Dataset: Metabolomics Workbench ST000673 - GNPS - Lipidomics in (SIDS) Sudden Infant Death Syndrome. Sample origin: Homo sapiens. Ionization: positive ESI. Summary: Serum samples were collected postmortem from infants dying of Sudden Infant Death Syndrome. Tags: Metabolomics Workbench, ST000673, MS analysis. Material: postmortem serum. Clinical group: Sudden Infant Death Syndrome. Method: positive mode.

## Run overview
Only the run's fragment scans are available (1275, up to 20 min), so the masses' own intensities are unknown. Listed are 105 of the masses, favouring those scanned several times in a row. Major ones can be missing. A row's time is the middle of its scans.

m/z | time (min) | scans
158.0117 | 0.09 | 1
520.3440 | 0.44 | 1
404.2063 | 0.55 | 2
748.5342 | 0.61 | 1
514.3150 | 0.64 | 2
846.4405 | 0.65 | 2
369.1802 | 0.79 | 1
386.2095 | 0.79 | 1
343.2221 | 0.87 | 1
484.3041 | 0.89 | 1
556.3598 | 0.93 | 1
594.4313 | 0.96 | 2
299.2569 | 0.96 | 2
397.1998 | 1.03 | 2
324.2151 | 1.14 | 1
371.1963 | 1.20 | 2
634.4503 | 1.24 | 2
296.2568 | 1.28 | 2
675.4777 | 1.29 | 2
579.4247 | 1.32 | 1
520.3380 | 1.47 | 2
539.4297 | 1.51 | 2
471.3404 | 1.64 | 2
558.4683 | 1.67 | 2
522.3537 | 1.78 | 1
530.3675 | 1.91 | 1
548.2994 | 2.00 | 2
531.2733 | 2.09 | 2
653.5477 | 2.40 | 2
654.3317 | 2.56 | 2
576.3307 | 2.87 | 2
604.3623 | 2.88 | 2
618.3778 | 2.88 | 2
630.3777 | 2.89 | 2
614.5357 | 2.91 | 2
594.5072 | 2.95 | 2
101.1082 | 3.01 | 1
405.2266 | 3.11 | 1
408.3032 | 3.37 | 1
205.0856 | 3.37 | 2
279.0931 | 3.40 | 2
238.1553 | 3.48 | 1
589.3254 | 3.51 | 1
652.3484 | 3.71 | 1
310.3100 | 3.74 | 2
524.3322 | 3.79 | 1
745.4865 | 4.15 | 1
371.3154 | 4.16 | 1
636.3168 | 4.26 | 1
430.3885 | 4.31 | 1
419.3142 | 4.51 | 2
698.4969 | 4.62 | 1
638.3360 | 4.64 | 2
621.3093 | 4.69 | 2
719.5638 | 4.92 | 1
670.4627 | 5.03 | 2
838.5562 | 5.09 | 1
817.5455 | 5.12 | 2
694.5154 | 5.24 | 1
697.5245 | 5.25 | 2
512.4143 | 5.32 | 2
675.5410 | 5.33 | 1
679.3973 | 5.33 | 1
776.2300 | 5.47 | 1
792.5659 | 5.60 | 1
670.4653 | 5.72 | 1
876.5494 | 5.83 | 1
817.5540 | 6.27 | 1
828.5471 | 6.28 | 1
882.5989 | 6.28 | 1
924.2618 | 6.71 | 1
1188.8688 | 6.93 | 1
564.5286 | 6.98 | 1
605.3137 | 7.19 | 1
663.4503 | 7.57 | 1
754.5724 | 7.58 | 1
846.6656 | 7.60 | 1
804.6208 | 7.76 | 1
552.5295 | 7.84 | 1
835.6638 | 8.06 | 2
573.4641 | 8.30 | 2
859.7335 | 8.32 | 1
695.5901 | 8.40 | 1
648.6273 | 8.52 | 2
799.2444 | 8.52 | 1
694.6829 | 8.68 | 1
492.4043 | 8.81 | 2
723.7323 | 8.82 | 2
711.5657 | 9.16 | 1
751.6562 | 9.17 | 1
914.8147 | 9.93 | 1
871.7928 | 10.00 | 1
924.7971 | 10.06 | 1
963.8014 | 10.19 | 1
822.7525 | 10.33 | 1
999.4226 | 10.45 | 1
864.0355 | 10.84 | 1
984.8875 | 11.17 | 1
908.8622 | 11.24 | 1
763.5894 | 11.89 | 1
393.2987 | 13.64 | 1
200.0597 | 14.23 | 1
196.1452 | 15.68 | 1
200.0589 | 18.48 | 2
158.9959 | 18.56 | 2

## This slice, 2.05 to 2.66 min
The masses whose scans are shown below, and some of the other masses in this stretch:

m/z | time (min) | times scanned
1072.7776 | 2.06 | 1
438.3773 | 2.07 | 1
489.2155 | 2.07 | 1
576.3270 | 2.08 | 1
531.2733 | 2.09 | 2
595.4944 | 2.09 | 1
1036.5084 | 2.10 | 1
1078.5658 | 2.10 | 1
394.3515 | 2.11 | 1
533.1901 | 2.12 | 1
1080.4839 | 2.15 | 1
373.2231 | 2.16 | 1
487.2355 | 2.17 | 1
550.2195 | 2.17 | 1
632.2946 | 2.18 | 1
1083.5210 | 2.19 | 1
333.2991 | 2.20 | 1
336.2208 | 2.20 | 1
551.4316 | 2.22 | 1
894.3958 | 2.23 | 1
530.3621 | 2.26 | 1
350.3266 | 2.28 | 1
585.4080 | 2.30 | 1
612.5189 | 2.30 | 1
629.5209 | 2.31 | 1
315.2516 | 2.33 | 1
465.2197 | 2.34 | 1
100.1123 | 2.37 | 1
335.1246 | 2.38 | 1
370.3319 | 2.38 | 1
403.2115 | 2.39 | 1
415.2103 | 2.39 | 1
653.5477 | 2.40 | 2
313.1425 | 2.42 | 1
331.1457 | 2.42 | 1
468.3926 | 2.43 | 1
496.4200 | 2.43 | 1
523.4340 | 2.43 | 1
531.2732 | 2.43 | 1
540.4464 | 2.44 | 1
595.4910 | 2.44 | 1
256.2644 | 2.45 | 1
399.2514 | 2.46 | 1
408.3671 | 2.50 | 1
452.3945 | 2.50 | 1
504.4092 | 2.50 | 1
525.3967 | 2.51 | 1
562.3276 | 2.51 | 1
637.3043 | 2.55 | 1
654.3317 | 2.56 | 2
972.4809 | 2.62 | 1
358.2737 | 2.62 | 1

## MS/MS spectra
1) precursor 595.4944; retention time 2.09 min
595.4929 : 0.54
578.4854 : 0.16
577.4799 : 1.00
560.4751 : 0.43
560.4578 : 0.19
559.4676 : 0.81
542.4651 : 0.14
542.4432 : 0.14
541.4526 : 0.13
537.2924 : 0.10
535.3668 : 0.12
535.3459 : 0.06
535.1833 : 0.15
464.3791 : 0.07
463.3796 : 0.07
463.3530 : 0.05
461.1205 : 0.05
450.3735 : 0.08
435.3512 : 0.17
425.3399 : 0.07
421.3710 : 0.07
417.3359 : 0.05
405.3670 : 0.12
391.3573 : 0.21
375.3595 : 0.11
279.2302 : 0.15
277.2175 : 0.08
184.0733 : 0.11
Ion formula probably C36H67O6+. This scan alone may not settle the call.

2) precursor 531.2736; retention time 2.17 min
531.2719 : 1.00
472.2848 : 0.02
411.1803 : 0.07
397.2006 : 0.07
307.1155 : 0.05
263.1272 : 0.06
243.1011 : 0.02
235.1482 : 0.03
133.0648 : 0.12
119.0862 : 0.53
Small ions: 119.0862 C9H11+. Ranked ion formulas (unconfirmed): C33H39O6+, score 0.42.

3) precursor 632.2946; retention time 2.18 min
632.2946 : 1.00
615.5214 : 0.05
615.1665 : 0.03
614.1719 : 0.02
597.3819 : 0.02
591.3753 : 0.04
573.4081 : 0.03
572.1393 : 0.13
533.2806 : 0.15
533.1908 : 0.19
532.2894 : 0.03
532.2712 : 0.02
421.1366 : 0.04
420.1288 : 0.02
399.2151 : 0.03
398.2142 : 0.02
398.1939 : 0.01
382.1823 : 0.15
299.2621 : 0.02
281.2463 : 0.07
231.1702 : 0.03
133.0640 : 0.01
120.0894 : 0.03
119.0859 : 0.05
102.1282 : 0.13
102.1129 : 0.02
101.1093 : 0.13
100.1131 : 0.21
Small ions: 119.0859 C9H11+, 102.1282 C6H16N+, 100.1131 C6H14N+.

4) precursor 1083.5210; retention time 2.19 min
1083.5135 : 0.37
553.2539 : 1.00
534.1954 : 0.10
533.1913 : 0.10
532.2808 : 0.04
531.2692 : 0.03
Ion formula probably C66H76NaO12+. This ion alone may not settle the call. Some main peaks are unassigned, so the spectrum may be mixed.

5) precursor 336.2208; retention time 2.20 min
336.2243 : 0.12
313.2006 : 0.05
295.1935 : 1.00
Ranked ion formulas (unconfirmed): C16H34NO4S+, score 0.12.

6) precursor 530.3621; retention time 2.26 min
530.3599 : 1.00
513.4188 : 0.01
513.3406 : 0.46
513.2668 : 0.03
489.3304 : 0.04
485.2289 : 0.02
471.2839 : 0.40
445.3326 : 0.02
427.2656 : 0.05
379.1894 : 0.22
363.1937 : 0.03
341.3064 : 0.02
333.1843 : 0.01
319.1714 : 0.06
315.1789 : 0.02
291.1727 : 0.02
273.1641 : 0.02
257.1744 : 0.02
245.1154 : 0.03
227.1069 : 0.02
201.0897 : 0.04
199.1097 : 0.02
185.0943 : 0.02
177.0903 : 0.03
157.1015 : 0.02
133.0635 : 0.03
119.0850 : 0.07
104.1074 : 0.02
Small ions: 119.0850 C9H11+, 104.1074 C5H14NO+.

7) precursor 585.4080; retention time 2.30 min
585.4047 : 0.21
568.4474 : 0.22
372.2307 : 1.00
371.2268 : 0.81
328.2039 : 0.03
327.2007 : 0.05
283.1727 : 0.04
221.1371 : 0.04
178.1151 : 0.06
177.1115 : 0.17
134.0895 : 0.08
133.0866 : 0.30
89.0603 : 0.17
Small ions: 133.0866 C6H13O3+, 89.0603 C4H9O2+.

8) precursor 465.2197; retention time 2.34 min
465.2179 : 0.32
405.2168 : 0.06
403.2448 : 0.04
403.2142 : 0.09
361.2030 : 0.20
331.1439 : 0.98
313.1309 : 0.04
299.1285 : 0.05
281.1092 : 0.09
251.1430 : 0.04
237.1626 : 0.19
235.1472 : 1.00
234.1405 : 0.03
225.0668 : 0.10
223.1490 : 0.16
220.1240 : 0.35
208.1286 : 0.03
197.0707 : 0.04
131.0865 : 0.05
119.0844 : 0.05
Small ions: 131.0865 C10H11+. Ranked ion formulas (unconfirmed): C27H33N2O3S+, score 0.26.

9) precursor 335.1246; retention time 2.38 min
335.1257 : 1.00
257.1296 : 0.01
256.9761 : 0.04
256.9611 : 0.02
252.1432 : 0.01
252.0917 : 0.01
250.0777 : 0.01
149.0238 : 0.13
Ion formula probably C19H20NaO4+. This scan alone may not settle the call.
Annotated peaks: m/z 335.1257 precursor; m/z 149.0238 C8H5O3+

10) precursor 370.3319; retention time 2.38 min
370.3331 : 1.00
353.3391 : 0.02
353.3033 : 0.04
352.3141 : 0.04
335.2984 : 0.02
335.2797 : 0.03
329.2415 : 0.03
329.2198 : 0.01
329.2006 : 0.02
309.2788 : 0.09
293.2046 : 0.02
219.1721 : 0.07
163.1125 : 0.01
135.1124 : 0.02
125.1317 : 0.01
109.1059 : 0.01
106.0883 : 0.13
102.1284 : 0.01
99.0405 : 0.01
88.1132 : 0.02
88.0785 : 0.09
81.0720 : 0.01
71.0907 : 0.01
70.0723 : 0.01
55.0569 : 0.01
Composition C22H44NO3+; not identified further.

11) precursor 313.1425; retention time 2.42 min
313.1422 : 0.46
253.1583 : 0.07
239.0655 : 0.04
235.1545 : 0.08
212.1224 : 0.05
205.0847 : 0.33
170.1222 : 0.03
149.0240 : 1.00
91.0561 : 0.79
Ion formula probably C19H21O4+. This ion alone may not settle the call.
Annotated peaks: m/z 313.1422 precursor; m/z 205.0847 C12H13O3+; m/z 149.0240 C8H5O3+

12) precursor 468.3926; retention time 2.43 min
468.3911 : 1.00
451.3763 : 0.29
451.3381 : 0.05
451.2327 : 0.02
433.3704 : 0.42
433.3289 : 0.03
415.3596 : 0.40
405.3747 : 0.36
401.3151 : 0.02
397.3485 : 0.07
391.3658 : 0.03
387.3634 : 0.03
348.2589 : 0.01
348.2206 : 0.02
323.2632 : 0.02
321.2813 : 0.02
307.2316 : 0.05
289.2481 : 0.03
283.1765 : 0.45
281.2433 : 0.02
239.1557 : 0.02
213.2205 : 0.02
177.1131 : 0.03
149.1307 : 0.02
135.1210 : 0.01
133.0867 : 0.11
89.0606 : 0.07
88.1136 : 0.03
Small ions: 133.0867 C6H13O3+, 89.0606 C4H9O2+.

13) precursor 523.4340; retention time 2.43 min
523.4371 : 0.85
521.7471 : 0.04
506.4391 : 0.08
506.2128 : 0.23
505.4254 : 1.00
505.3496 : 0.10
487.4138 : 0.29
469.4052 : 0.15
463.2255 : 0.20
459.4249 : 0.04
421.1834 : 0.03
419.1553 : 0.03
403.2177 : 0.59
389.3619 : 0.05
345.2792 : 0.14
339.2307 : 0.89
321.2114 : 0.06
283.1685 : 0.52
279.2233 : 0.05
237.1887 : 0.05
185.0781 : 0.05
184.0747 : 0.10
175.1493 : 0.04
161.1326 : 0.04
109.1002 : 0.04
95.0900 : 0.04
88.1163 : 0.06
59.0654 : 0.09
Precursor loses H2O to 505.4254, 2 H2O to 487.4138, 3 H2O to 469.4052.

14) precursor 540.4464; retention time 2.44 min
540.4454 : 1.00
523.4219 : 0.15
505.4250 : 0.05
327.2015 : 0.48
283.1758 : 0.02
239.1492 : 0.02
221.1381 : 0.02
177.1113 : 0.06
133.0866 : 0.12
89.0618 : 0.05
C28H62NO8+; most likely C28H58O8 as [M+NH4]+. No structure assigned.
Ranked candidates for C28H58O8 [M+NH4]+: CCCCCCCCCCCCCCOCCOCCOCCOCCOCCOCCOCCO (0.26); CCCCCCCCCCCCC(C)OCCOCCOCCOCCOCCOCCOCCO (in silico) (0.06); not listed (0.68)
Annotated peaks: m/z 540.4454 precursor; m/z 523.4219 C28H59O8+ (NH3 lost); m/z 327.2015 C14H31O8+; m/z 283.1758 C12H27O7+

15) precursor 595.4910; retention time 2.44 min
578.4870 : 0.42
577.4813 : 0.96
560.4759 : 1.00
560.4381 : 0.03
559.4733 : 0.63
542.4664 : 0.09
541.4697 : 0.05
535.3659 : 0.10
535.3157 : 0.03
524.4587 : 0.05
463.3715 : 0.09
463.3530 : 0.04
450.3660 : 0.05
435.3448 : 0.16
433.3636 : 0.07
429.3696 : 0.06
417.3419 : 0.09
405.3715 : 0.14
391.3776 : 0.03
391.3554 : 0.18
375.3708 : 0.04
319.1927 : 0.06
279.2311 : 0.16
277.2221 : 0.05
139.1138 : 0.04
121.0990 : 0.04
C36H67O6+; most likely C36H66O6 as [M+H]+. No structure assigned.
Ranked candidates for C36H66O6 [M+H]+: CCCCCCC(O)CC=CCCCCCCC(C(=O)O)C(=CCC(O)CCCCCC)CCCCCCCC(=O)O (0.18); CCCCCCC(O)CC=CCCCCCCC(C(=O)O)C(=CCCCCCCCCO)CCCCCCCC(=O)O (0.08); CCCCCCC1C=CC(CCCCCCCC(=O)O)C(C(O)C(O)CCCCCCCC(=O)O)C1CCCCCC (in silico) (0.03); not listed (0.71)
Annotated peaks: m/z 577.4813 C36H65O5+ (H2O lost); m/z 560.4759 C36H64O4+•; m/z 559.4733 C36H63O4+ (2 H2O lost); m/z 435.3448 C27H47O4+; m/z 405.3715 C27H49O2+; m/z 391.3554 C26H47O2+; m/z 279.2311 C18H31O2+

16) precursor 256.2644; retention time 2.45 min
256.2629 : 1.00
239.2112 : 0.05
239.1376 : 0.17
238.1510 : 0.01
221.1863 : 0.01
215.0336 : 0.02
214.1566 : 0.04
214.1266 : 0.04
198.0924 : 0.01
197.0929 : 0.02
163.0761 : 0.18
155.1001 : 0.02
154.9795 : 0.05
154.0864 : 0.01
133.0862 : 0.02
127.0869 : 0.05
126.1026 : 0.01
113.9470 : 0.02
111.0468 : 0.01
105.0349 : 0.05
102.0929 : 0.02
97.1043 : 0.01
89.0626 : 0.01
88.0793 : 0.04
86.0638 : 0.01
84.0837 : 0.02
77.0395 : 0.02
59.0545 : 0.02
Ion formula probably C16H34NO+.

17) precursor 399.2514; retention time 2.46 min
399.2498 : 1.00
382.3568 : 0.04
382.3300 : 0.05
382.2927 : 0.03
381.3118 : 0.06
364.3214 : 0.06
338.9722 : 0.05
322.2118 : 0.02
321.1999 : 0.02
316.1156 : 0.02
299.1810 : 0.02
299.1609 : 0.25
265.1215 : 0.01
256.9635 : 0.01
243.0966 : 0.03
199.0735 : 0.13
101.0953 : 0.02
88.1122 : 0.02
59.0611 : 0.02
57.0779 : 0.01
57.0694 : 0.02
Tentatively Tri(butoxyethyl)phosphate, CCCCOCCOP(=O)(OCCOCCCC)OCCOCCCC or a related isomer (C18H39O7P, [M+H]+). Likely class: Organic phosphoric acids and derivatives.
Ranked candidates for C18H39O7P [M+H]+: Tri(butoxyethyl)phosphate, CCCCOCCOP(=O)(OCCOCCCC)OCCOCCCC (0.43); tris[1-(2-methylpropoxy)ethyl] phosphate, CC(C)COC(C)OP(=O)(OC(C)OCC(C)C)OC(C)OCC(C)C (0.05); not listed (0.52)
Annotated peaks: m/z 399.2498 precursor; m/z 299.1609 C12H28O6P+; m/z 199.0735 C6H16O5P+; m/z 101.0953 C6H13O+; m/z 57.0694 C4H9+

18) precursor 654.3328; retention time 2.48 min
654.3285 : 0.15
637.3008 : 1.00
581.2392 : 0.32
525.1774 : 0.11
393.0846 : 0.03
Ion formula probably C33H54NO8P2+.
Ranked candidates for C33H50O8P2 [M+NH4]+: CC(C)(C)c1ccc(OP2(=O)OCC3(CO2)COP(=O)(Oc2ccc(C(C)(C)C)cc2C(C)(C)C)OC3)c(C(C)(C)C)c1 (0.38); not listed (0.62)
Annotated peaks: m/z 654.3285 precursor; m/z 637.3008 C33H51O8P2+ (NH3 lost); m/z 581.2392 C29H43O8P2+ (C4H11N lost); m/z 525.1774 C25H35O8P2+

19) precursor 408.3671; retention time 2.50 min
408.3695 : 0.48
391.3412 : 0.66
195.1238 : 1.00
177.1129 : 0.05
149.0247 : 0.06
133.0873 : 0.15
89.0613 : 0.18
Tentatively 2-[2-[2-(2-tetradecoxyethoxy)ethoxy]ethoxy]ethanol, CCCCCCCCCCCCCCOCCOCCOCCOCCO or a related isomer (C22H46O5, [M+NH4]+). Likely class: Organooxygen compounds.
Annotated peaks: m/z 408.3695 precursor; m/z 391.3412 C22H47O5+ (NH3 lost); m/z 195.1238 C8H19O5+

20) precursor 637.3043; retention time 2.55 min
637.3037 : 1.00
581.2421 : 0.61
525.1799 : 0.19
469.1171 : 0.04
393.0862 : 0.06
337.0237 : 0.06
Ion formula probably C33H51O8P2+. This ion alone may not settle the call.
Annotated peaks: m/z 637.3037 precursor; m/z 581.2421 C29H43O8P2+ (C4H8 lost); m/z 525.1799 C25H35O8P2+; m/z 469.1171 C21H27O8P2+; m/z 393.0862 C15H23O8P2+

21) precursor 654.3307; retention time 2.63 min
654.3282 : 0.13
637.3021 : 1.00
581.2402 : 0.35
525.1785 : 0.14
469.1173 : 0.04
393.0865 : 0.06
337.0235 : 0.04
C33H54NO8P2+; most likely C33H50O8P2 as [M+NH4]+. No structure assigned.
Ranked candidates for C33H50O8P2 [M+NH4]+: CC(C)(C)c1ccc(OP2(=O)OCC3(CO2)COP(=O)(Oc2ccc(C(C)(C)C)cc2C(C)(C)C)OC3)c(C(C)(C)C)c1 (0.61); not listed (0.39)
Annotated peaks: m/z 654.3282 precursor; m/z 637.3021 C33H51O8P2+ (NH3 lost); m/z 581.2402 C29H43O8P2+ (C4H11N lost); m/z 525.1785 C25H35O8P2+; m/z 469.1173 C21H27O8P2+; m/z 393.0865 C15H23O8P2+

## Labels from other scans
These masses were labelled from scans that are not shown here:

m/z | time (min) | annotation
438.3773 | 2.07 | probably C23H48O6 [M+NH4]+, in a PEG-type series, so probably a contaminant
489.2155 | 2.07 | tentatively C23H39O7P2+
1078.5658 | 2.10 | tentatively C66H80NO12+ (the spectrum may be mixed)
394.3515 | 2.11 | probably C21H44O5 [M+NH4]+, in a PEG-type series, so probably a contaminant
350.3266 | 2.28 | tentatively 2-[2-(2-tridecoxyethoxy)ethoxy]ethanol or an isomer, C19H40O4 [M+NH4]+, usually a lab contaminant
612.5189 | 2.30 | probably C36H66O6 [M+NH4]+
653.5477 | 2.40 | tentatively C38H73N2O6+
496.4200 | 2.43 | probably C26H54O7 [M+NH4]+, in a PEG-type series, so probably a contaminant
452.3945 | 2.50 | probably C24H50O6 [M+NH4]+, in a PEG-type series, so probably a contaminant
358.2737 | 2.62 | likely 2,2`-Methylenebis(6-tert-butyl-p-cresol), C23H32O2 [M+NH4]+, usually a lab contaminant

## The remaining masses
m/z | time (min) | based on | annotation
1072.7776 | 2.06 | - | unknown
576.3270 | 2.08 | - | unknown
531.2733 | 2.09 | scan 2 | unknown
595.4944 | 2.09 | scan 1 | tentatively C36H67O6+
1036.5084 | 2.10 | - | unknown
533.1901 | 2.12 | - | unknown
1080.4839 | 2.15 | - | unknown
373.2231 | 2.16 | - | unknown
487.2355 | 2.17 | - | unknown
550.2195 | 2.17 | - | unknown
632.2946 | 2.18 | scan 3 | unknown
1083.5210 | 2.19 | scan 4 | tentatively C66H76NaO12+ (the spectrum may be mixed)
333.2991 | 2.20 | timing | probably [M+H]+ of the molecule that gives 350.3266 (tentatively 2-[2-(2-tridecoxyethoxy)ethoxy]ethanol or an isomer), usually a lab contaminant
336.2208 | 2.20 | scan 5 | unknown
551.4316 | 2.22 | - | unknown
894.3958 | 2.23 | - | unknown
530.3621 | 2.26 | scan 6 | unknown
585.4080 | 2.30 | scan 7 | unknown
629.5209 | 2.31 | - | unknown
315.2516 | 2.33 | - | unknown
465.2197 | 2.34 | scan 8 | unknown
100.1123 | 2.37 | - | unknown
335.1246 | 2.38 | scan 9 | tentatively C19H20NaO4+
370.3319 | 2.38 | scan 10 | probably C22H44NO3+
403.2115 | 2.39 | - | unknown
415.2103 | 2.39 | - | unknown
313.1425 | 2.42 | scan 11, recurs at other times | tentatively C19H21O4+ (perhaps background, or a peak's tail)
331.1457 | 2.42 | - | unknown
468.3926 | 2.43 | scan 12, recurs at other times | unknown (perhaps background, or a peak's tail)
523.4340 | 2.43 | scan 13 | unknown
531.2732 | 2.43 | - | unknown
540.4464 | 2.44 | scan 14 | probably C28H58O8 [M+NH4]+, in a PEG-type series, so probably a contaminant
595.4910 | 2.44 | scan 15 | probably C36H66O6 [M+H]+
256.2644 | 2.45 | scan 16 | tentatively C16H34NO+
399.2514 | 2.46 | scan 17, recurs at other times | tentatively Tri(butoxyethyl)phosphate or an isomer, C18H39O7P [M+H]+, usually a lab contaminant (perhaps background, or a peak's tail)
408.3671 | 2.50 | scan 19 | tentatively 2-[2-[2-(2-tetradecoxyethoxy)ethoxy]ethoxy]ethanol or an isomer, C22H46O5 [M+NH4]+, usually a lab contaminant
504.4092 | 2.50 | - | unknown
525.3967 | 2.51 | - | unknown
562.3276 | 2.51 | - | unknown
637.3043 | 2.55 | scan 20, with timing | probably [M+H]+ of the molecule that gives 654.3317 (C33H50O8P2)
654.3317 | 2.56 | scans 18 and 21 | probably C33H50O8P2 [M+NH4]+
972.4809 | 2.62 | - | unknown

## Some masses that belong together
- At 2.28 min, 2 masses probably come from one molecule, tentatively 2-[2-(2-tridecoxyethoxy)ethoxy]ethanol or an isomer (C19H40O4), usually a lab contaminant: 350.3266 [M+NH4]+ and 333.2991 [M+H]+.
- At 2.56 min, 2 masses probably come from one molecule, C33H50O8P2: 654.3317 [M+NH4]+ and 637.3043 [M+H]+.